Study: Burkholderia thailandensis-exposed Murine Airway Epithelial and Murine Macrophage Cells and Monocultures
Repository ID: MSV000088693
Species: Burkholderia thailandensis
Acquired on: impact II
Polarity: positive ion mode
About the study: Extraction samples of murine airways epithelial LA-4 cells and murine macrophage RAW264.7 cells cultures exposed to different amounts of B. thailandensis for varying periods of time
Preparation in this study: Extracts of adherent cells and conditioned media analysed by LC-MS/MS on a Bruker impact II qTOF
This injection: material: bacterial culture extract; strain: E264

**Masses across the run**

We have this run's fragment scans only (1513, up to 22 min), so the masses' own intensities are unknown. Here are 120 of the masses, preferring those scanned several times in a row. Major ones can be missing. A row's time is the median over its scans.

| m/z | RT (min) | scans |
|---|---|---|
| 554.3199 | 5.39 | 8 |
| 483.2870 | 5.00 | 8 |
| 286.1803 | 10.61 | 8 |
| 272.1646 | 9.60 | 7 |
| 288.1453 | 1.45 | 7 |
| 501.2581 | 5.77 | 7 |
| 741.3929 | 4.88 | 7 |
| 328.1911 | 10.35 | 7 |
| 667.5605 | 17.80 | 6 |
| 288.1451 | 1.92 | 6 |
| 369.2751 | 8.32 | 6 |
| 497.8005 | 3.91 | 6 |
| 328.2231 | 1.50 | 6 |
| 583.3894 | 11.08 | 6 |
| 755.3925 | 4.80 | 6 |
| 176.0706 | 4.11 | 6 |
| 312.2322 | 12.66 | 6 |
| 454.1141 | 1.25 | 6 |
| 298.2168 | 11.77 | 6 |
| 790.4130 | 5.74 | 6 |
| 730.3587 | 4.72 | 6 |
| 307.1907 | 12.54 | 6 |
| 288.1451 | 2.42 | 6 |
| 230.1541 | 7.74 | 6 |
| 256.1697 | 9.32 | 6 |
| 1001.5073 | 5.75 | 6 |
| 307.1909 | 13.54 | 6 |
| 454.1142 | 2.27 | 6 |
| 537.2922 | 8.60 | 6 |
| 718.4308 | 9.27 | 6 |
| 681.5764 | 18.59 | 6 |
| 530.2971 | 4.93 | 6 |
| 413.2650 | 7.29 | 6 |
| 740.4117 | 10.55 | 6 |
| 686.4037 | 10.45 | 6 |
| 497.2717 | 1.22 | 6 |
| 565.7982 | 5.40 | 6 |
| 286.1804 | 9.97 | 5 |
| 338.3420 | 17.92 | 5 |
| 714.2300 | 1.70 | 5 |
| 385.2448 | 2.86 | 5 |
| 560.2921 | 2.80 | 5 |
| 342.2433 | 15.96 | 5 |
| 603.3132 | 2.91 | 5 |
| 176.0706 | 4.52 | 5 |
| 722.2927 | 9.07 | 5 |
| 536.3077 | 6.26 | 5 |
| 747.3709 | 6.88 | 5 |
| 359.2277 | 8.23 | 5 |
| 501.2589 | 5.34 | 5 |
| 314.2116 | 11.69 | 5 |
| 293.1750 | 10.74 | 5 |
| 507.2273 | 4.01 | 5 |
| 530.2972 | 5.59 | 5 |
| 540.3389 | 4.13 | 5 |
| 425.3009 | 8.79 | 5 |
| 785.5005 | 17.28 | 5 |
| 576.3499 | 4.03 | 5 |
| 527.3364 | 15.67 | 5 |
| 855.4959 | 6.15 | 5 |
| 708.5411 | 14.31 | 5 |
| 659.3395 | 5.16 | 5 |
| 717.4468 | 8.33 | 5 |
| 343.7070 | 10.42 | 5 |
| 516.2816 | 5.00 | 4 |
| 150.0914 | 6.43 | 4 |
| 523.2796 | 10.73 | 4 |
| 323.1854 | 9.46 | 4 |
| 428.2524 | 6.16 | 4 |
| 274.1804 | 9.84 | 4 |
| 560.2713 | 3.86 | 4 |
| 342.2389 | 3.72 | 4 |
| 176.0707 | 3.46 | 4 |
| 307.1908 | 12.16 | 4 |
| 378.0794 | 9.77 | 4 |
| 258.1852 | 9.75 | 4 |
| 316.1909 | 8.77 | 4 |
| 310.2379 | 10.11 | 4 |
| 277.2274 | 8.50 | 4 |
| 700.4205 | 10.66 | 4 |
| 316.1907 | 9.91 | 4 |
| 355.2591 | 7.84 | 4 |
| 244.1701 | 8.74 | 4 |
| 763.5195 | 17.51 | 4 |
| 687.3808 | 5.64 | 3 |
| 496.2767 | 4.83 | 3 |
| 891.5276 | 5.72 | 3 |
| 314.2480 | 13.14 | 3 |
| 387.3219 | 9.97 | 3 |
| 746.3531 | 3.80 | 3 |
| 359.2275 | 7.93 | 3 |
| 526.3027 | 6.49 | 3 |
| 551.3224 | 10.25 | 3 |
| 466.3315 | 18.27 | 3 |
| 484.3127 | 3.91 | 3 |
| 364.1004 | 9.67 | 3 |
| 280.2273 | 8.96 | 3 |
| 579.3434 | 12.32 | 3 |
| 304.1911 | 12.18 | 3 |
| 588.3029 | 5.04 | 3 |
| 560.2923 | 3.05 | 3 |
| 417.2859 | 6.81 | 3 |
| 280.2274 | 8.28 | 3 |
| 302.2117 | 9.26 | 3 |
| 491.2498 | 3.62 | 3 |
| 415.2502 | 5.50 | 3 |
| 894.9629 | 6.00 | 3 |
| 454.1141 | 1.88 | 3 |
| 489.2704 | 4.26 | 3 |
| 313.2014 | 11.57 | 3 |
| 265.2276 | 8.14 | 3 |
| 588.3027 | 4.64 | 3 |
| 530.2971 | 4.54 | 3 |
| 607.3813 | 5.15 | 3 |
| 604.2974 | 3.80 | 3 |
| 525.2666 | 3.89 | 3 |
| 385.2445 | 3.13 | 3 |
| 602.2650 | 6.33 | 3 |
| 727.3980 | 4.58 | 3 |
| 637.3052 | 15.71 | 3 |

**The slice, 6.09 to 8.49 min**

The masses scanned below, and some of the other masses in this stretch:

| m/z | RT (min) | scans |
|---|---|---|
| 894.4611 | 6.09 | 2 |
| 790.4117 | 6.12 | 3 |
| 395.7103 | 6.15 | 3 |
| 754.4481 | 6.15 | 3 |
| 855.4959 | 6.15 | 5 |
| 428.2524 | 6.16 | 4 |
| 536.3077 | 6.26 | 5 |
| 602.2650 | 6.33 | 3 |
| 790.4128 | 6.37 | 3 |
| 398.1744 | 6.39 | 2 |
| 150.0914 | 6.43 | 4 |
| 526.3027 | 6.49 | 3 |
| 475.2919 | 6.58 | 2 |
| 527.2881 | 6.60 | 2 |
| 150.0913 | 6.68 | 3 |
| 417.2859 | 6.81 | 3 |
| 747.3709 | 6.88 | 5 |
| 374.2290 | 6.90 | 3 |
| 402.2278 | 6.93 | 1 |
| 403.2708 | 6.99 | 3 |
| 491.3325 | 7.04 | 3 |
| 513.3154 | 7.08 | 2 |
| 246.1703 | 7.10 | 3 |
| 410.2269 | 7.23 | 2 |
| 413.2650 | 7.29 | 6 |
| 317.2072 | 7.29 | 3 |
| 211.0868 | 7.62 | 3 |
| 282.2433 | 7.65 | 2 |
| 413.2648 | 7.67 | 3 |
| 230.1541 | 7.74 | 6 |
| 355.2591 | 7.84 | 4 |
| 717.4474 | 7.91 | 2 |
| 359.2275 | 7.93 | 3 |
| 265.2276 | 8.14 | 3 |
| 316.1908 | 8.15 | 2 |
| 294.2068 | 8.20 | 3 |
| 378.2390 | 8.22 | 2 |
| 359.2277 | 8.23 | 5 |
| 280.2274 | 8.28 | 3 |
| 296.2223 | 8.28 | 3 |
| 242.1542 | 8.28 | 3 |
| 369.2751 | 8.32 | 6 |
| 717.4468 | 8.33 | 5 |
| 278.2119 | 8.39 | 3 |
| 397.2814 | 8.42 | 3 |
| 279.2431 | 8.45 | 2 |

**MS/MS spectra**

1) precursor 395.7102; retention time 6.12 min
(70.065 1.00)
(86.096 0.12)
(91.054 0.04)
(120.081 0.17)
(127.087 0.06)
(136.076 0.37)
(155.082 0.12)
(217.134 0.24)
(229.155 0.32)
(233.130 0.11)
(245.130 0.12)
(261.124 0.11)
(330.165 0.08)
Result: By mass alone: 155.082 C7H11N2O2+, 136.076 C8H10NO+, 127.087 C6H11N2O+, 120.081 C8H10N+, 86.096 C5H12N+. Often a marker: 136.076 (tyrosine immonium), 120.081 (phenylalanine immonium); isomers are possible.

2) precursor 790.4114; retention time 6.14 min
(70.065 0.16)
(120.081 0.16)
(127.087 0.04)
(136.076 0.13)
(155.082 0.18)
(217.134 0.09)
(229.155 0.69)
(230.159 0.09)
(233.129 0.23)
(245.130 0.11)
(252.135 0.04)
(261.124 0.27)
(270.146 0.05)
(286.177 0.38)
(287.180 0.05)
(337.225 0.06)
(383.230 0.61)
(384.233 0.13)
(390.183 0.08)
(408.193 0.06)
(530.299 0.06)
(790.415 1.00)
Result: Likely CCC(C)C(NC(=O)C1CCCN1C(=O)CNC(=O)C1CCCN1C(=O)C(Cc1ccccc1)NC(=O)C1CCCN1C(=O)C(N)Cc1ccc(O)cc1)C(=O)O or a close isomer (C41H55N7O9, [M+H]+).
Peaks: 790.415 = precursor; 390.183 = C25H26O4+•; 383.230 = C18H31N4O5+; 270.146 = C13H16N7+; 261.124 = C14H17N2O3+; 252.135 = C12H18N3O3+; 233.129 = C13H17N2O2+; 229.155 = C11H21N2O3+; 217.134 = C13H17N2O+; 155.082 = C7H11N2O2+; 136.076 = C8H10NO+; 127.087 = C6H11N2O+; 120.081 = C8H10N+; 70.065 = C4H8N+

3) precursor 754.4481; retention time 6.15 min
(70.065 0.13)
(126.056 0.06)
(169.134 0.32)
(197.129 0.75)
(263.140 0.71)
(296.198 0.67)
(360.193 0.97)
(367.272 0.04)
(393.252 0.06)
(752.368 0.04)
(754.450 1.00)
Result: C39H60N7O8+; most likely C39H59N7O8 as [M+H]+. No structure assigned. Likely class: Polypeptides.
Peaks: 754.450 = precursor; 296.198 = C15H26N3O3+; 263.140 = C14H19N2O3+; 197.129 = C10H17N2O2+; 169.134 = C9H17N2O+; 126.056 = C6H8NO2+; 70.065 = C4H8N+
Candidates for C39H59N7O8 [M+H]+, with the chance of each: CC(C)C(N)C(=O)N1CCCC1C(=O)NC(C(=O)NC(C(=O)N1CCCC1C(=O)N1CCCC1C(=O)NC(Cc1ccccc1)C(=O)O)C(C)C)C(C)C (in silico): 0.12; none of these: 0.88

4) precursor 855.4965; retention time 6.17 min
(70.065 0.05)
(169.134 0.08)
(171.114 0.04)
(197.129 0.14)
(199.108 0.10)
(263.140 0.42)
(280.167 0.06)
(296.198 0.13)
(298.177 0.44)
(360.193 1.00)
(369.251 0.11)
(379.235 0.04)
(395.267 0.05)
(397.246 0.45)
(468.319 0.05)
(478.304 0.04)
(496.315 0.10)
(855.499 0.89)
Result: Tentatively CC(C)C(NC(=O)C(NC(=O)C1CCCN1C(=O)C(N)C(C)O)C(C)C)C(=O)NC(C(=O)N1CCCC1C(=O)N1CCCC1C(=O)NC(Cc1ccccc1)C(=O)O)C(C)C or a related isomer (C43H66N8O10, [M+H]+). Likely class: Polypeptides.
Peaks: 855.499 = precursor; 395.267 = C21H31N8+; 379.235 = C20H27N8+; 296.198 = C17H28O4+•; 263.140 = C14H19N2O3+; 199.108 = C9H15N2O3+; 197.129 = C10H17N2O2+; 171.114 = C8H15N2O2+; 169.134 = C9H17N2O+; 70.065 = C4H8N+

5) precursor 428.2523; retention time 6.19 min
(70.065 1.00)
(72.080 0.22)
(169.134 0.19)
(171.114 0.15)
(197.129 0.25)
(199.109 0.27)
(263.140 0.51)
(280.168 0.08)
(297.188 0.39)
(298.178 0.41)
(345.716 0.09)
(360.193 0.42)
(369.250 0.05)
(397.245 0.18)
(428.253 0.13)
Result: By mass alone: 72.080 C4H10N+, 70.065 C4H8N+. Often a marker: 70.065 (proline immonium); isomers are possible.

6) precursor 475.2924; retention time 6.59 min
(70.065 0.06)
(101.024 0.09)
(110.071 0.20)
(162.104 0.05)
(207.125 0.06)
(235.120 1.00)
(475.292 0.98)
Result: By mass alone: 110.071 C5H8N3+, 101.024 C4H5O3+, 70.065 C4H8N+. Often a marker: 110.071 (histidine immonium); isomers are possible.

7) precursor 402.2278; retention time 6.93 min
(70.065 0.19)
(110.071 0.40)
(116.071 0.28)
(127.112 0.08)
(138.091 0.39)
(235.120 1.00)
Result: By mass alone: 138.091 C8H12NO+, 127.112 C8H15O+, 116.071 C5H10NO2+, 110.071 C5H8N3+, 70.065 C4H8N+. Often a marker: 110.071 (histidine immonium), 70.065 (proline immonium); isomers are possible.

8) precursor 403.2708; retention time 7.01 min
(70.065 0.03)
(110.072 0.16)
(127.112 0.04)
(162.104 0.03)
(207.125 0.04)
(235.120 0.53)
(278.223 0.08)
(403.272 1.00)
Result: By mass alone: 127.112 C8H15O+, 110.072 C5H8N3+. Often a marker: 110.072 (histidine immonium); isomers are possible. Tentative formulas, best first: C22H35N4O3+ 0.26.

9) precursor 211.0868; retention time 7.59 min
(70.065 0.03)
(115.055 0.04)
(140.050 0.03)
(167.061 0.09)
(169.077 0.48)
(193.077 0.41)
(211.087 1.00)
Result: C13H10N2O, seen as [M+H]+; assigned to 1-acetyl beta carboline, CC(=O)c1nccc2c1[nH]c1ccccc12.
Peaks: 211.087 = precursor; 193.077 = C13H9N2+ (loss of H2O); 169.077 = C11H9N2+ (loss of C2H2O); 167.061 = C11H7N2+ (loss of C2H4O); 140.050 = C10H6N+ (loss of C3H5NO); 115.055 = C9H7+ (loss of C4H4N2O)
Candidates for C13H10N2O [M+H]+, with the chance of each: 1-acetyl beta carboline, CC(=O)c1nccc2c1[nH]c1ccccc12: 0.92; none of these: 0.08

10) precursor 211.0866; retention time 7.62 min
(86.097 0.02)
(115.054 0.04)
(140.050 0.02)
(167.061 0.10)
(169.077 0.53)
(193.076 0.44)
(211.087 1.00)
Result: C13H10N2O, seen as [M+H]+; assigned to 1-acetyl beta carboline, CC(=O)c1nccc2c1[nH]c1ccccc12.
Peaks: 211.087 = precursor; 193.076 = C13H9N2+ (loss of H2O); 169.077 = C11H9N2+ (loss of C2H2O); 167.061 = C11H7N2+ (loss of C2H4O); 140.050 = C10H6N+ (loss of C3H5NO); 115.054 = C9H7+ (loss of C4H4N2O)
Candidates for C13H10N2O [M+H]+, with the chance of each: 1-acetyl beta carboline, CC(=O)c1nccc2c1[nH]c1ccccc12: 0.92; none of these: 0.08

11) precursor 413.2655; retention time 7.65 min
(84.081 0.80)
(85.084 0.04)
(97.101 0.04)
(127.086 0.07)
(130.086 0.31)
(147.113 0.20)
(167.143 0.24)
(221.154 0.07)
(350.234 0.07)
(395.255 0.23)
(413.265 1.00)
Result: C21H37N2O6+; most likely C21H36N2O6 as [M+H]+. No structure assigned. Likely class: Carboxylic acids and derivatives.
Peaks: 413.265 = precursor; 395.255 = C21H35N2O5+ (loss of H2O); 221.154 = C14H21O2+; 167.143 = C11H19O+; 147.113 = C6H15N2O2+; 130.086 = C6H12NO2+; 127.086 = C6H11N2O+; 97.101 = C7H13+; 84.081 = C5H10N+

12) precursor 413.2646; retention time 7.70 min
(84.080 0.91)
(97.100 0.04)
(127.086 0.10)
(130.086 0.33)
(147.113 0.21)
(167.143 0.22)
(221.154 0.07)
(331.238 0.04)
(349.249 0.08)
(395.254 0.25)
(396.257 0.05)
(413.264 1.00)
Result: C21H37N2O6+; most likely C21H36N2O6 as [M+H]+. No structure assigned.
Peaks: 413.264 = precursor; 395.254 = C21H35N2O5+ (loss of H2O); 349.249 = C20H33N2O3+ (loss of CH2O2 + H2O); 331.238 = C20H31N2O2+; 221.154 = C14H21O2+; 167.143 = C11H19O+; 147.113 = C6H15N2O2+; 130.086 = C6H12NO2+; 127.086 = C6H11N2O+; 97.100 = C7H13+; 84.080 = C5H10N+

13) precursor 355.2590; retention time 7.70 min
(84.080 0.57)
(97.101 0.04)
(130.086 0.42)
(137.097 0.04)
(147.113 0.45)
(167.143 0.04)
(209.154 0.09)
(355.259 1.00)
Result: C19H35N2O4+; most likely C19H34N2O4 as [M+H]+. No structure assigned.
Peaks: 355.259 = precursor; 209.154 = C13H21O2+; 167.143 = C11H19O+; 147.113 = C6H15N2O2+; 137.097 = C9H13O+; 130.086 = C6H12NO2+; 97.101 = C7H13+; 84.080 = C5H10N+

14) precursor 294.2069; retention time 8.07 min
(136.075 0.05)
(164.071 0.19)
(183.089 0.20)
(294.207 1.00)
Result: The ion is C17H28NO3+.
Peaks: 294.207 = precursor; 183.089 = C9H13NO3+•; 164.071 = C9H10NO2+; 136.075 = C8H10NO+

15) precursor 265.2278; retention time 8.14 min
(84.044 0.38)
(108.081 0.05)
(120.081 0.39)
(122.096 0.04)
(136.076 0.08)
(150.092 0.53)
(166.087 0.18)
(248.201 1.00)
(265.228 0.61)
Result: Best ion formula, uncertain: C16H29N2O+.
Peaks: 265.228 = precursor; 248.201 = C16H26NO+ (loss of NH3); 150.092 = C9H12NO+; 136.076 = C8H10NO+; 122.096 = C8H12N+; 120.081 = C8H10N+; 108.081 = C7H10N+; 84.044 = C4H6NO+

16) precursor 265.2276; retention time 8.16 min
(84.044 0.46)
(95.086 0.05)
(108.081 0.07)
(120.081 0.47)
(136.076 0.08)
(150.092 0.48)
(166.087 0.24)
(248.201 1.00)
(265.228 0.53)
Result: Best ion formula, uncertain: C16H29N2O+.
Peaks: 265.228 = precursor; 248.201 = C16H26NO+ (loss of NH3); 150.092 = C9H12NO+; 136.076 = C8H10NO+; 120.081 = C8H10N+; 108.081 = C7H10N+; 95.086 = C7H11+; 84.044 = C4H6NO+

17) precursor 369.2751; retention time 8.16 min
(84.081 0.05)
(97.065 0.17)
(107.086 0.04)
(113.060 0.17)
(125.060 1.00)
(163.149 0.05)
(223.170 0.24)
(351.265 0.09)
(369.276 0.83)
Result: C20H37N2O4+; most likely C20H36N2O4 as [M+H]+. No structure assigned.
Peaks: 369.276 = precursor; 351.265 = C20H35N2O3+ (loss of H2O); 223.170 = C14H23O2+; 163.149 = C12H19+; 125.060 = C7H9O2+; 113.060 = C6H9O2+; 107.086 = C8H11+; 97.065 = C6H9O+; 84.081 = C5H10N+

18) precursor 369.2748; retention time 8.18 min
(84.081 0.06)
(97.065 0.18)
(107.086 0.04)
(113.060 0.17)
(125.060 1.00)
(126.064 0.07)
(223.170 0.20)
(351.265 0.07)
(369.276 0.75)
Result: C20H37N2O4+; most likely C20H36N2O4 as [M+H]+. No structure assigned.
Peaks: 369.276 = precursor; 351.265 = C20H35N2O3+ (loss of H2O); 223.170 = C14H23O2+; 125.060 = C7H9O2+; 113.060 = C6H9O2+; 107.086 = C8H11+; 97.065 = C6H9O+; 84.081 = C5H10N+

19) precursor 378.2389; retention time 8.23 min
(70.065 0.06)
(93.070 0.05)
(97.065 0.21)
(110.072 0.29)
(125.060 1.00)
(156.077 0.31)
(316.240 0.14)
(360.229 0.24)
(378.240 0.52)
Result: C20H32N3O4+; most likely C20H31N3O4 as [M+H]+. No structure assigned. Likely class: Carboxylic acids and derivatives.
Peaks: 378.240 = precursor; 360.229 = C20H30N3O3+ (loss of H2O); 156.077 = C6H10N3O2+; 125.060 = C7H9O2+; 110.072 = C5H8N3+; 97.065 = C6H9O+; 93.070 = C7H9+; 70.065 = C4H8N+

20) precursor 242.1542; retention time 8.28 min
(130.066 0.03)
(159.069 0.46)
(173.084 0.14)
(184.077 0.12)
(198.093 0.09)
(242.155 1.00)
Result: The ion is C16H20NO+.
Peaks: 242.155 = precursor; 173.084 = C11H11NO+•; 159.069 = C10H9NO+•; 130.066 = C9H8N+

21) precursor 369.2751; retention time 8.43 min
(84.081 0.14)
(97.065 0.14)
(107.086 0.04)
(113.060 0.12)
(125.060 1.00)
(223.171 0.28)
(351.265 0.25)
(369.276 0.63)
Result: C20H37N2O4+; most likely C20H36N2O4 as [M+H]+. No structure assigned.
Peaks: 369.276 = precursor; 351.265 = C20H35N2O3+ (loss of H2O); 125.060 = C7H9O2+; 113.060 = C6H9O2+; 107.086 = C8H11+; 97.065 = C6H9O+; 84.081 = C5H10N+

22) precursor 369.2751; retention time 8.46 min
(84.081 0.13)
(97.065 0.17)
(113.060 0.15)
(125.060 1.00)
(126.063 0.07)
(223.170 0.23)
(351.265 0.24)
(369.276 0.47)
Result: C20H37N2O4+; most likely C20H36N2O4 as [M+H]+. No structure assigned.
Peaks: 369.276 = precursor; 351.265 = C20H35N2O3+ (loss of H2O); 223.170 = C14H23O2+; 125.060 = C7H9O2+; 113.060 = C6H9O2+; 97.065 = C6H9O+; 84.081 = C5H10N+

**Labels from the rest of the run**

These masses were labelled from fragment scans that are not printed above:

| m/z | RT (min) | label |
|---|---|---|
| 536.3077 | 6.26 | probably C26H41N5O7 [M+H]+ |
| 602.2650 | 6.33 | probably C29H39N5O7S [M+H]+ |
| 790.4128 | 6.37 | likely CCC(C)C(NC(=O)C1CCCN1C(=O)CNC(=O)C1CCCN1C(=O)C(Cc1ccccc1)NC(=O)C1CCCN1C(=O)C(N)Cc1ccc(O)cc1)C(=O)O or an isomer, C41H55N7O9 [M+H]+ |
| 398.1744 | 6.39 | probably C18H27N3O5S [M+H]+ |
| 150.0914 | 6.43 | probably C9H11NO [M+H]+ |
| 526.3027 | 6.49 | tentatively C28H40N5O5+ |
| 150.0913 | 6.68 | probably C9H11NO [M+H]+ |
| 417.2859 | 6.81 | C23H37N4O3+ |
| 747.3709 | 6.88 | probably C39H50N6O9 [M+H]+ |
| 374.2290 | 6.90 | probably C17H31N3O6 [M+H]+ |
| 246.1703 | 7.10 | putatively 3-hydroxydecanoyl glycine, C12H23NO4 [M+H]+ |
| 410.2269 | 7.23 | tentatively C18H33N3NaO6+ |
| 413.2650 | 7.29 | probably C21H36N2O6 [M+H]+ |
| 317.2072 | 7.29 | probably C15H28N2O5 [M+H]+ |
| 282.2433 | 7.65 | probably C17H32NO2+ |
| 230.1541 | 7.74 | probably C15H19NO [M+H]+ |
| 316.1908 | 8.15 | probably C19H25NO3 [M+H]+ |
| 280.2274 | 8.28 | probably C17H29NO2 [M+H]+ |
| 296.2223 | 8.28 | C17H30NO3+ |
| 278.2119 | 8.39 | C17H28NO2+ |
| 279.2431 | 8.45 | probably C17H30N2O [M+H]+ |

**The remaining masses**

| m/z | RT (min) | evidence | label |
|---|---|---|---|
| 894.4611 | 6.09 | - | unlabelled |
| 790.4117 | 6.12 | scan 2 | likely CCC(C)C(NC(=O)C1CCCN1C(=O)CNC(=O)C1CCCN1C(=O)C(Cc1ccccc1)NC(=O)C1CCCN1C(=O)C(N)Cc1ccc(O)cc1)C(=O)O or an isomer, C41H55N7O9 [M+H]+ |
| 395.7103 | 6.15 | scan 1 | unlabelled |
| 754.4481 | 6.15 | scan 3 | probably C39H59N7O8 [M+H]+ |
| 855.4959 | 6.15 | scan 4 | tentatively CC(C)C(NC(=O)C(NC(=O)C1CCCN1C(=O)C(N)C(C)O)C(C)C)C(=O)NC(C(=O)N1CCCC1C(=O)N1CCCC1C(=O)NC(Cc1ccccc1)C(=O)O)C(C)C or an isomer, C43H66N8O10 [M+H]+ |
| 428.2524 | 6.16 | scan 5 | unlabelled |
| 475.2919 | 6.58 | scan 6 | unlabelled |
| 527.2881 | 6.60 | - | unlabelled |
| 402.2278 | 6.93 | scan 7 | unlabelled |
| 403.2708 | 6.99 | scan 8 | unlabelled |
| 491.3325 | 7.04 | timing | probably [2M+H]+ of the molecule that gives 246.1703 (putatively 3-hydroxydecanoyl glycine) |
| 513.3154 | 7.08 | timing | probably [2M+Na]+ of the molecule that gives 246.1703 (putatively 3-hydroxydecanoyl glycine) |
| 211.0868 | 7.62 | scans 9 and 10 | 1-acetyl beta carboline, C13H10N2O [M+H]+ |
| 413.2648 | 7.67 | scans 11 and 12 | probably C21H36N2O6 [M+H]+ |
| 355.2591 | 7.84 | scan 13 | probably C19H34N2O4 [M+H]+ |
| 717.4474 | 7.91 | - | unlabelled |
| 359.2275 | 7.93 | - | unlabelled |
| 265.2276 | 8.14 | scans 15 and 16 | tentatively C16H29N2O+ |
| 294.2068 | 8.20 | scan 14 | C17H28NO3+ |
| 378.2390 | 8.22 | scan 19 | probably C20H31N3O4 [M+H]+ |
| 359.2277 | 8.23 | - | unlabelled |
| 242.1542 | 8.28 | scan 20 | C16H20NO+ |
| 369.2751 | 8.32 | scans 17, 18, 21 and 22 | probably C20H36N2O4 [M+H]+ |
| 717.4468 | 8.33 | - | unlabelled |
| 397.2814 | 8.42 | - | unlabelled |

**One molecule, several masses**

- At 7.10 min, 3 masses probably come from one molecule, putatively 3-hydroxydecanoyl glycine (C12H23NO4): 246.1703 [M+H]+, 491.3325 [2M+H]+ and 513.3154 [2M+Na]+.